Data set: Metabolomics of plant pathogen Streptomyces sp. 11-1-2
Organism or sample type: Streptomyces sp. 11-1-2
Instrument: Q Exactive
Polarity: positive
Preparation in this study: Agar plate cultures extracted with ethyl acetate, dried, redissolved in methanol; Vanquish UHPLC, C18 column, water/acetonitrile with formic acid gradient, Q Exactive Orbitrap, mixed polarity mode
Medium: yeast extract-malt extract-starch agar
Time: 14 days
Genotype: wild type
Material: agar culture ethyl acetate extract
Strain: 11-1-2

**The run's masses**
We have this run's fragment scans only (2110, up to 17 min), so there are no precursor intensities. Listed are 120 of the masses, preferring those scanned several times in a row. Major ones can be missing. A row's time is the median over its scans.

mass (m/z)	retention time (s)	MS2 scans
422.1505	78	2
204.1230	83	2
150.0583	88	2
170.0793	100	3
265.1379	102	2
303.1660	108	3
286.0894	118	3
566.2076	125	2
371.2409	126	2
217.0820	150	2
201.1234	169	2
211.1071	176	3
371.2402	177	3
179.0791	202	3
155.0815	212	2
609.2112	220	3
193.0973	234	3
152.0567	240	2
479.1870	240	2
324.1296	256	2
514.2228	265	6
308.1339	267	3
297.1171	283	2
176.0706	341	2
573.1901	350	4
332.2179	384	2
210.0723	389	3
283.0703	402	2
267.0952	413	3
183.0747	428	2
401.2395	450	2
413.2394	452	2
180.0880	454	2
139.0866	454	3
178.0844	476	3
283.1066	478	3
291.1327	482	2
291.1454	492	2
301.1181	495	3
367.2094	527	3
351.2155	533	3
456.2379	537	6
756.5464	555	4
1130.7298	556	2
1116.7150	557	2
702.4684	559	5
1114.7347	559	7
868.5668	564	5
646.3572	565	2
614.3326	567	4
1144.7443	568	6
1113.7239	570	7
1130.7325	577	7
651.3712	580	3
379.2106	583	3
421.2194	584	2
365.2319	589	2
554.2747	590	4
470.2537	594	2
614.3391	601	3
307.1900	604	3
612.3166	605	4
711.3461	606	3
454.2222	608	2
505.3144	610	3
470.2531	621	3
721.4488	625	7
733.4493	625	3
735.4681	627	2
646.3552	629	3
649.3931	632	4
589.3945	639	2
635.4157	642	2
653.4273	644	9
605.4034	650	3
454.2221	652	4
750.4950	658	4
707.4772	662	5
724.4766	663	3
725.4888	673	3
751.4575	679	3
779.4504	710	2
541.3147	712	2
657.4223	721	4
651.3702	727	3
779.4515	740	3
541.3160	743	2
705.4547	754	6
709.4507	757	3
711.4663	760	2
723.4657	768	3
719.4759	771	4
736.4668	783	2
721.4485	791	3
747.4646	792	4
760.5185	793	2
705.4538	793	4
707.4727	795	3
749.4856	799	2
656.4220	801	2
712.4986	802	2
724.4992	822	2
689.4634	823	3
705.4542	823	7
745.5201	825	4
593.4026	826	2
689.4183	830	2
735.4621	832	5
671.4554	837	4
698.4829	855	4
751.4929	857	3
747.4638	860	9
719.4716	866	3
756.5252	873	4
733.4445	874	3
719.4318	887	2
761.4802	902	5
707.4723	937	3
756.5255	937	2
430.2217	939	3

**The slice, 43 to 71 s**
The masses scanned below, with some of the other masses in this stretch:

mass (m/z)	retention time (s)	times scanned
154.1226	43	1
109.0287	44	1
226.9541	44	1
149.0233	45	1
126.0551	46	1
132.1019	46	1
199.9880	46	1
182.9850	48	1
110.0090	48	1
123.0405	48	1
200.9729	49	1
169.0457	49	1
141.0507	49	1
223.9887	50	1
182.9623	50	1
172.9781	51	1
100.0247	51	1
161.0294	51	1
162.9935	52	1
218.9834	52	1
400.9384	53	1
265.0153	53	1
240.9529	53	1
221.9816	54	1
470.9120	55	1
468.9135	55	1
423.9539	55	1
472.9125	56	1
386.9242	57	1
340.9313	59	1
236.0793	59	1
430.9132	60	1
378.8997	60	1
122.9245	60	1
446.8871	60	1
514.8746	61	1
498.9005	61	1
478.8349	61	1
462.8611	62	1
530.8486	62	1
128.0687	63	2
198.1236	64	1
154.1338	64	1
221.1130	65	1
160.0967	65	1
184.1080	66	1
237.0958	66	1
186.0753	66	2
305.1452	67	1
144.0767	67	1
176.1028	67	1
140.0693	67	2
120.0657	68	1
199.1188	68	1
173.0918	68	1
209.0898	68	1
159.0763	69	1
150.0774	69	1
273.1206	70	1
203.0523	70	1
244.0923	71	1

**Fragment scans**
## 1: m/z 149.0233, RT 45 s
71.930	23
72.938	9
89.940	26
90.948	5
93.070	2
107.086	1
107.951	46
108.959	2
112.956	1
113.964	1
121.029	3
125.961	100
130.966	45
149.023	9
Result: Reads as inorganic or metal-containing ion. Confidence 0.80.

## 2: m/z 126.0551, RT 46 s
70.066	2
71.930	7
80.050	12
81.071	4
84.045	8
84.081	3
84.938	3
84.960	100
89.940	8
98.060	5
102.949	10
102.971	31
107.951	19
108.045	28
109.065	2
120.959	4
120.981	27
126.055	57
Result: C6H8NO2+; most likely C6H7NO2 as [M+H]+. No structure assigned.

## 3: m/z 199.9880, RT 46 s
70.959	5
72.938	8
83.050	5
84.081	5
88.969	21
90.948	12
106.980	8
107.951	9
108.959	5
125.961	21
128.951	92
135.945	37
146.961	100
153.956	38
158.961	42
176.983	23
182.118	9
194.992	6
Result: Reads as inorganic or metal-containing ion. Confidence 0.80.

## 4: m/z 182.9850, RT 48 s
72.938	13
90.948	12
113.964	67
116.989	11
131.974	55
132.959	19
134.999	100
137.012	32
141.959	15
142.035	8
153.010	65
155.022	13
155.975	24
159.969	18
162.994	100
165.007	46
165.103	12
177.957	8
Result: Reads as inorganic or metal-containing ion. A better scan would help confirm this. Confidence 0.78.

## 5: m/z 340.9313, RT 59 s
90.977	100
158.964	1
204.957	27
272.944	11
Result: Reads as inorganic or metal-containing ion. Confidence 0.80.

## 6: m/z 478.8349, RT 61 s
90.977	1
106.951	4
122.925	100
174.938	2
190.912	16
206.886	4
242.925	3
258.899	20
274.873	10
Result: Reads as inorganic or metal-containing ion. Confidence 0.80.

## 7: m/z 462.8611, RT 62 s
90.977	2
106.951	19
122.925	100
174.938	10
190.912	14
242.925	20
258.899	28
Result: Reads as inorganic or metal-containing ion. Confidence 0.80.

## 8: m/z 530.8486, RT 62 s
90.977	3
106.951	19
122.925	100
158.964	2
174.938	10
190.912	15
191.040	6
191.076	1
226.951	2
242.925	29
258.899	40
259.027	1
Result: Reads as inorganic or metal-containing ion. Confidence 0.80.

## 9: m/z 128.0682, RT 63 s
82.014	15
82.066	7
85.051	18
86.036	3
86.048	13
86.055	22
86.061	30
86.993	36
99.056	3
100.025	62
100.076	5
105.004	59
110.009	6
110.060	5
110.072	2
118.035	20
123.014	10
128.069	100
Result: Likely magnesium adduct ion: MgC5H12O2+. Confidence 0.67.

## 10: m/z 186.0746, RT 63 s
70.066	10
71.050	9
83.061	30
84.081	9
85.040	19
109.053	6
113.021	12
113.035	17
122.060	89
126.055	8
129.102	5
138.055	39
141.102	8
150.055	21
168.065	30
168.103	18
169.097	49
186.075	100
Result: Neutral losses: H2O to 168.065. Small ions: 138.055 C7H8NO2+, 122.060 C7H8NO+, 113.035 C4H5N2O2+, 84.081 C5H10N+, 83.061 C4H7N2+.

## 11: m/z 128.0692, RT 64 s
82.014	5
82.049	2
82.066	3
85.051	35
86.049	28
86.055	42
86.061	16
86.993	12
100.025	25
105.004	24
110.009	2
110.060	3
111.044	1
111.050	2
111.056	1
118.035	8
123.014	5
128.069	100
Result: Small ions: 110.060 C6H8NO+, 86.061 C4H8NO+, 82.066 C5H8N+.

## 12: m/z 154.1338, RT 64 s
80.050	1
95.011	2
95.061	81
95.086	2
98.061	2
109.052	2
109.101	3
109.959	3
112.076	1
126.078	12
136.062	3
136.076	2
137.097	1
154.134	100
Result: C8H16N3+; most likely C8H15N3 as [M+H]+. No structure assigned. Confidence 0.76.
Candidates, with the chance of each: N-[2-(1H-imidazol-5-yl)ethyl]propan-2-amine, CC(C)NCCc1cnc[nH]1 as [M+H]+ (13%) | 2-(1H-imidazol-5-yl)ethyl-trimethylazanium, C[N+](C)(C)CCc1cnc[nH]1 as [M]+ (5%) | none of these (82%)
Fragment ions: m/z 154.134 C8H16N3+ (precursor) | m/z 95.061 C5H7N2+ (loss of C3H9N)

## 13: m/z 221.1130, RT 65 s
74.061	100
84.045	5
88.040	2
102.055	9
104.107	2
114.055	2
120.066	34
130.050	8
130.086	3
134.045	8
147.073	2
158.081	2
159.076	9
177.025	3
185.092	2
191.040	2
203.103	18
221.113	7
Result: [M+H]+ of C8H16N2O5; a weak lead is threonyl-threonine, CC(O)C(N)C(=O)NC(C(=O)O)C(C)O or something close to it. Confidence 0.63. Likely class: Carboxylic acids and derivatives.
Fragment ions: m/z 221.113 C8H17N2O5+ (precursor) | m/z 203.103 C8H15N2O4+ (loss of H2O) | m/z 159.076 C6H11N2O3+ (loss of C2H6O2) | m/z 134.045 C4H8NO4+ (loss of C4H9NO) | m/z 130.050 C5H8NO3+ (loss of C3H9NO2) | m/z 120.066 C4H10NO3+ (loss of C4H7NO2) | m/z 102.055 C4H8NO2+ (loss of C4H9NO3) | m/z 84.045 C4H6NO+ (loss of C4H11NO4) | m/z 74.061 C3H8NO+ (loss of C5H9NO4)

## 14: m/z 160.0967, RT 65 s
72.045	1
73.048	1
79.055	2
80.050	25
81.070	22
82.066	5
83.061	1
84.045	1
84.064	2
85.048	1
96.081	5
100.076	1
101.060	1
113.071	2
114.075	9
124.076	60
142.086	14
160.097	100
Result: C7H14NO3+; most likely C7H13NO3 as [M+H]+. No structure assigned. Confidence 0.86.
Fragment ions: m/z 160.097 C7H14NO3+ (precursor) | m/z 142.086 C7H12NO2+ (loss of H2O) | m/z 124.076 C7H10NO+ (loss of 2 H2O) | m/z 96.081 C6H10N+ (loss of CH2O2 + H2O) | m/z 82.066 C5H8N+ (loss of C2H6O3) | m/z 81.070 C6H9+ (loss of CH5NO3) | m/z 80.050 C5H6N+

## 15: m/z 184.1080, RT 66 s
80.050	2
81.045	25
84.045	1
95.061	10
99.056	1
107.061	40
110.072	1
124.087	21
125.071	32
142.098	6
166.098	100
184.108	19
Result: C8H14N3O2+; most likely C8H13N3O2 as [M+H]+. No structure assigned. Confidence 0.99.
Candidates for C8H13N3O2 [M+H]+, with the chance of each: N-[(2S)-1-hydroxy-3-(1H-imidazol-5-yl)propan-2-yl]acetamide, CC(=O)NC(CO)Cc1c[nH]cn1 (in silico) (21%) | none of these (79%)
Fragment ions: m/z 184.108 C8H14N3O2+ (precursor) | m/z 166.098 C8H12N3O+ (loss of H2O) | m/z 142.098 C6H12N3O+ (loss of C2H2O) | m/z 125.071 C6H9N2O+ (loss of C2H5NO) | m/z 124.087 C6H10N3+ (loss of C2H4O2) | m/z 107.061 C6H7N2+ (loss of C2H7NO2) | m/z 95.061 C5H7N2+ (loss of C3H7NO2) | m/z 81.045 C4H5N2+ (loss of C4H9NO2)

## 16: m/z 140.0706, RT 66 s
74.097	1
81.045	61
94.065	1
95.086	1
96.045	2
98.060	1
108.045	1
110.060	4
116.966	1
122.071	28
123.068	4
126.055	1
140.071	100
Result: Ion formula probably C7H10NO2+.

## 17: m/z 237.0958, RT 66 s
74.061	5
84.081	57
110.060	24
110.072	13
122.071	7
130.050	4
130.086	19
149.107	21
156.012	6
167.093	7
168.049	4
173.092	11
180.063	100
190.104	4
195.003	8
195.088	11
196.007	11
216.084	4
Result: Small ions: 173.092 C7H13N2O3+, 167.093 C7H11N4O+, 130.086 C6H12NO2+, 122.071 C6H8N3+, 110.072 C5H8N3+, 110.060 C6H8NO+, 84.081 C5H10N+. Often a marker: 84.081 (lysine or pipecolate immonium); isomers are possible.

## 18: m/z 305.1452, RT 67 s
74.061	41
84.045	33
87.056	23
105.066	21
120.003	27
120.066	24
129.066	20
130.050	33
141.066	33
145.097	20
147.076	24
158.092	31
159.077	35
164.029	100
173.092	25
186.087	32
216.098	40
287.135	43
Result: Ion formula probably C11H21N4O6+. Confidence 0.82.
Fragment ions: m/z 287.135 C11H19N4O5+ (loss of H2O) | m/z 216.098 C8H14N3O4+ (loss of C3H7NO2) | m/z 186.087 C7H12N3O3+ (loss of C4H9NO3) | m/z 173.092 C7H13N2O3+ (loss of C4H8N2O3) | m/z 159.077 C6H11N2O3+ (loss of C5H10N2O3) | m/z 158.092 C6H12N3O2+ (loss of C5H9NO4) | m/z 147.076 C5H11N2O3+ (loss of C6H10N2O3) | m/z 145.097 C6H13N2O2+ (loss of C5H8N2O4) | m/z 141.066 C6H9N2O2+ (loss of C5H12N2O4) | m/z 130.050 C5H8NO3+ (loss of C6H13N3O3) | m/z 129.066 C5H9N2O2+ (loss of C6H12N2O4) | m/z 120.066 C4H10NO3+ (loss of C7H11N3O3) | m/z 105.066 C3H9N2O2+ | m/z 87.056 C3H7N2O+ | m/z 84.045 C4H6NO+ | m/z 74.061 C3H8NO+

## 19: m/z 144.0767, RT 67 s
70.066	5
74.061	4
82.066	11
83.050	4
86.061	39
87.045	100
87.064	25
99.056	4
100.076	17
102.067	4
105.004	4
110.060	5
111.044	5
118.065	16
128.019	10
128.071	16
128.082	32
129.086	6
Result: The ion is C5H10N3O2+. Confidence 0.98.
Candidates for C5H9N3O2 [M+H]+, with the chance of each: 3-azidopropyl acetate, CC(=O)OCCCN=[N+]=[N-] (13%) | none of these (87%)
Fragment ions: m/z 99.056 C4H7N2O+ (loss of CH3NO) | m/z 87.045 C4H7O2+ (loss of CH3N3) | m/z 86.061 C4H8NO+ (loss of CH2N2O) | m/z 74.061 C3H8NO+ (loss of C2H2N2O) | m/z 70.066 C4H8N+ (loss of CH2N2O2)

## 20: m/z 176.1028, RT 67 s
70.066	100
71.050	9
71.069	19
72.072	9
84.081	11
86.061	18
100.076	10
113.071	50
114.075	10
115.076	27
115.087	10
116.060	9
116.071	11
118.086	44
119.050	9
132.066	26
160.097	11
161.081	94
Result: [M+H]+ of C6H13N3O3; a weak lead is Citrulline, NC(=O)NCCCC(N)C(=O)O or something close to it. Confidence 0.69. Likely class: Carboxylic acids and derivatives.
Candidates for C6H13N3O3 [M+H]+, with the chance of each: Citrulline, NC(=O)NCCCC(N)C(=O)O (26%) | none of these (74%)
Fragment ions: m/z 132.066 C5H10NO3+ (loss of CH4N2) | m/z 118.086 C5H12NO2+ (loss of CH2N2O) | m/z 116.071 C5H10NO2+ (loss of CH4N2O) | m/z 115.087 C5H11N2O+ (loss of CH3NO2) | m/z 113.071 C5H9N2O+ (loss of CH5NO2) | m/z 100.076 C5H10NO+ (loss of CH4N2O2) | m/z 86.061 C4H8NO+ (loss of C2H6N2O2) | m/z 84.081 C5H10N+ (loss of CH4N2O3) | m/z 71.050 C4H7O+ (loss of C2H7N3O2) | m/z 70.066 C4H8N+ (loss of C2H6N2O3)

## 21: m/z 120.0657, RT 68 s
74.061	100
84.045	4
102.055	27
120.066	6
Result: The ion is C4H10NO3+. Confidence 1.00. Likely class: Carboxylic acids and derivatives. Possibly formed in the source.
Fragment ions: m/z 120.066 C4H10NO3+ (precursor) | m/z 102.055 C4H8NO2+ (loss of H2O) | m/z 84.045 C4H6NO+ (loss of 2 H2O) | m/z 74.061 C3H8NO+ (loss of CH2O2)

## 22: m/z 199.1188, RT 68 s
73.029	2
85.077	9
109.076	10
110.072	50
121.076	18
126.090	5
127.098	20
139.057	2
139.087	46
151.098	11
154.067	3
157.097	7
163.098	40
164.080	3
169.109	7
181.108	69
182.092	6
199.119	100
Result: The ion is C8H15N4O2+. Confidence 0.99.
Fragment ions: m/z 199.119 C8H15N4O2+ (precursor) | m/z 182.092 C8H12N3O2+ (loss of NH3) | m/z 181.108 C8H13N4O+ (loss of H2O) | m/z 169.109 C7H13N4O+ (loss of CH2O) | m/z 163.098 C8H11N4+ (loss of 2 H2O) | m/z 157.097 C7H13N2O2+ (loss of CH2N2) | m/z 151.098 C7H11N4+ (loss of CH4O2) | m/z 139.087 C7H11N2O+ (loss of CH4N2O) | m/z 127.098 C5H11N4+ (loss of C3H4O2) | m/z 121.076 C7H9N2+ (loss of CH6N2O2) | m/z 110.072 C5H8N3+ (loss of C3H7NO2) | m/z 109.076 C6H9N2+ (loss of C2H6N2O2) | m/z 85.077 C4H9N2+ (loss of C4H6N2O2)

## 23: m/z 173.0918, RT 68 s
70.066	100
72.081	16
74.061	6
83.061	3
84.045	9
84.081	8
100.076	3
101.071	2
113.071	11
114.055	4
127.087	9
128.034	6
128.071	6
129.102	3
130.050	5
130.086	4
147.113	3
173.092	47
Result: The ion is C7H13N2O3+. Confidence 1.00.
Fragment ions: m/z 173.092 C7H13N2O3+ (precursor) | m/z 130.086 C6H12NO2+ (loss of HNCO) | m/z 130.050 C5H8NO3+ (loss of C2H5N) | m/z 128.071 C6H10NO2+ (loss of CH3NO) | m/z 128.034 C5H6NO3+ (loss of C2H7N) | m/z 127.087 C6H11N2O+ (loss of CH2O2) | m/z 114.055 C5H8NO2+ (loss of C2H5NO) | m/z 113.071 C5H9N2O+ (loss of C2H4O2) | m/z 84.081 C5H10N+ (loss of C2H3NO3) | m/z 84.045 C4H6NO+ (loss of C3H7NO2) | m/z 74.061 C3H8NO+ (loss of C4H5NO2) | m/z 72.081 C4H10N+ (loss of C3H3NO3) | m/z 70.066 C4H8N+ (loss of C3H5NO3)

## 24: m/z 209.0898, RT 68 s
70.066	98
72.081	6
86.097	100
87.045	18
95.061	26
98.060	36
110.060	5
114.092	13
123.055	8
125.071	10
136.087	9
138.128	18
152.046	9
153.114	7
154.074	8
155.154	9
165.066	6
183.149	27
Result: The ion is C8H14N2NaO3+. Another ion of the same compound would help confirm this. Confidence 0.97.
Fragment ions: m/z 125.071 C6H9N2O+ (loss of C2H5NaO2) | m/z 123.055 C6H7N2O+ | m/z 114.092 C6H12NO+ (loss of C2H2NNaO2) | m/z 110.060 C6H8NO+ (loss of C2H6NNaO2) | m/z 98.060 C5H8NO+ (loss of C3H6NNaO2) | m/z 95.061 C5H7N2+ (loss of C3H7NaO3) | m/z 87.045 C4H7O2+ (loss of C4H7N2NaO) | m/z 86.097 C5H12N+ (loss of C3H2NNaO3) | m/z 72.081 C4H10N+ (loss of C4H4NNaO3) | m/z 70.066 C4H8N+ (loss of C4H6NNaO3)

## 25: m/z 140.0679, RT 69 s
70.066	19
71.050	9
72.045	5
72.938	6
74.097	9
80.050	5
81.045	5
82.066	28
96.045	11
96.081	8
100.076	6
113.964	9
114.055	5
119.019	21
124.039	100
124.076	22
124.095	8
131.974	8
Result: Small ions: 100.076 C5H10NO+, 96.045 C5H6NO+, 81.045 C4H5N2+.

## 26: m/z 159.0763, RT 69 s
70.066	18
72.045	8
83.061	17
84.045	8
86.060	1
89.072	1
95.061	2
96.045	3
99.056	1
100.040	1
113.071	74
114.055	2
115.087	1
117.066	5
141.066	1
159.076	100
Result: Level 2: 5-hydroxyectoine | C6H10N2O3 | [M+H]+ | CC1=NC(C(=O)O)C(O)CN1. Belongs to Organic acids and derivatives > Carboxylic acids and derivatives.
Fragment ions: m/z 159.076 C6H11N2O3+ (precursor) | m/z 141.066 C6H9N2O2+ (loss of H2O) | m/z 117.066 C4H9N2O2+ (loss of C2H2O) | m/z 113.071 C5H9N2O+ (loss of CH2O2) | m/z 100.040 C4H6NO2+ (loss of C2H5NO) | m/z 99.056 C4H7N2O+ (loss of C2H4O2) | m/z 96.045 C5H6NO+ (loss of CH5NO2) | m/z 95.061 C5H7N2+ (loss of CH2O2 + H2O) | m/z 89.072 C3H9N2O+ (loss of C3H2O2) | m/z 84.045 C4H6NO+ (loss of C2H5NO2) | m/z 83.061 C4H7N2+ (loss of C2H4O3) | m/z 72.045 C3H6NO+ (loss of C3H5NO2)

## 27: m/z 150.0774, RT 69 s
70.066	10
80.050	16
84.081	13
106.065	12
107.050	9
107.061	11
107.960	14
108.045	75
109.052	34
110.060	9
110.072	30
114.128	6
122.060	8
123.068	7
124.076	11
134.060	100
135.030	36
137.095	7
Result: Ion formula probably C6H8N5+. This spectrum alone may not be enough to confirm it. Some main peaks are unassigned, so the spectrum may be mixed.

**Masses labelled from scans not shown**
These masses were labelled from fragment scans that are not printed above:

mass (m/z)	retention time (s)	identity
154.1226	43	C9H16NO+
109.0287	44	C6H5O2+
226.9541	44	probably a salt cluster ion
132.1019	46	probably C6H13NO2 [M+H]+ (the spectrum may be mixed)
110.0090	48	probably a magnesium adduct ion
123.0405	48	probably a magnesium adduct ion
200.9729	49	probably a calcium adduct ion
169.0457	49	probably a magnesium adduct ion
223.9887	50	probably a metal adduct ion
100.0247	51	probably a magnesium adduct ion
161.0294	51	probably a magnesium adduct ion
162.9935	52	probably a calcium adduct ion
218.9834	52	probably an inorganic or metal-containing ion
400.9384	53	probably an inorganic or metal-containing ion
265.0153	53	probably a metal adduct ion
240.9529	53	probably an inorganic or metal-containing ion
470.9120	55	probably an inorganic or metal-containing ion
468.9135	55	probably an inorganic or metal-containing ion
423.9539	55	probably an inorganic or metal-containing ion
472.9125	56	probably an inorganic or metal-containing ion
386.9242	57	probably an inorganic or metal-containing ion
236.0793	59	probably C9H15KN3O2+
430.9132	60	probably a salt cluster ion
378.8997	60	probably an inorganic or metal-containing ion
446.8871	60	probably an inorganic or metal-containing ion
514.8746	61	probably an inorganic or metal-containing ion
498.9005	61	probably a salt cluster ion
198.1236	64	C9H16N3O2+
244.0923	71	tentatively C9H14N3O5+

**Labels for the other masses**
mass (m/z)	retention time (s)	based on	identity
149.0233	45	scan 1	probably an inorganic or metal-containing ion
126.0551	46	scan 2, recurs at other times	probably C6H7NO2 [M+H]+ (perhaps background, or a peak's tail)
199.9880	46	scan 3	probably an inorganic or metal-containing ion
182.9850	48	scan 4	probably an inorganic or metal-containing ion
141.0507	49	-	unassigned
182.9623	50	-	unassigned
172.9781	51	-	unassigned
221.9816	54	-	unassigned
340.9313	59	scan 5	probably an inorganic or metal-containing ion
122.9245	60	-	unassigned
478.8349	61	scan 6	probably an inorganic or metal-containing ion
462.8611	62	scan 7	probably an inorganic or metal-containing ion
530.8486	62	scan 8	probably an inorganic or metal-containing ion
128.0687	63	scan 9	probably a magnesium adduct ion
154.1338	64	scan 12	probably C8H15N3 [M+H]+
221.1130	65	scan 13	tentatively threonyl-threonine or an isomer, C8H16N2O5 [M+H]+
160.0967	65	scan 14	probably C7H13NO3 [M+H]+
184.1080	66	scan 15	probably C8H13N3O2 [M+H]+
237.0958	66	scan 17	unassigned
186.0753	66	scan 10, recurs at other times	unassigned (perhaps background, or a peak's tail)
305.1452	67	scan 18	tentatively C11H21N4O6+
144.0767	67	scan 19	C5H10N3O2+
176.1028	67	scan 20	tentatively Citrulline or an isomer, C6H13N3O3 [M+H]+
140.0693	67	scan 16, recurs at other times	tentatively C7H10NO2+ (perhaps background, or a peak's tail)
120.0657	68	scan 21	C4H10NO3+
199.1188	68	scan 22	C8H15N4O2+
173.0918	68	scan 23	C7H13N2O3+
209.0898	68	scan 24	probably C8H14N2NaO3+
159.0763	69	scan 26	putatively 5-hydroxyectoine, C6H10N2O3 [M+H]+
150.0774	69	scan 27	tentatively C6H8N5+ (the spectrum may be mixed)
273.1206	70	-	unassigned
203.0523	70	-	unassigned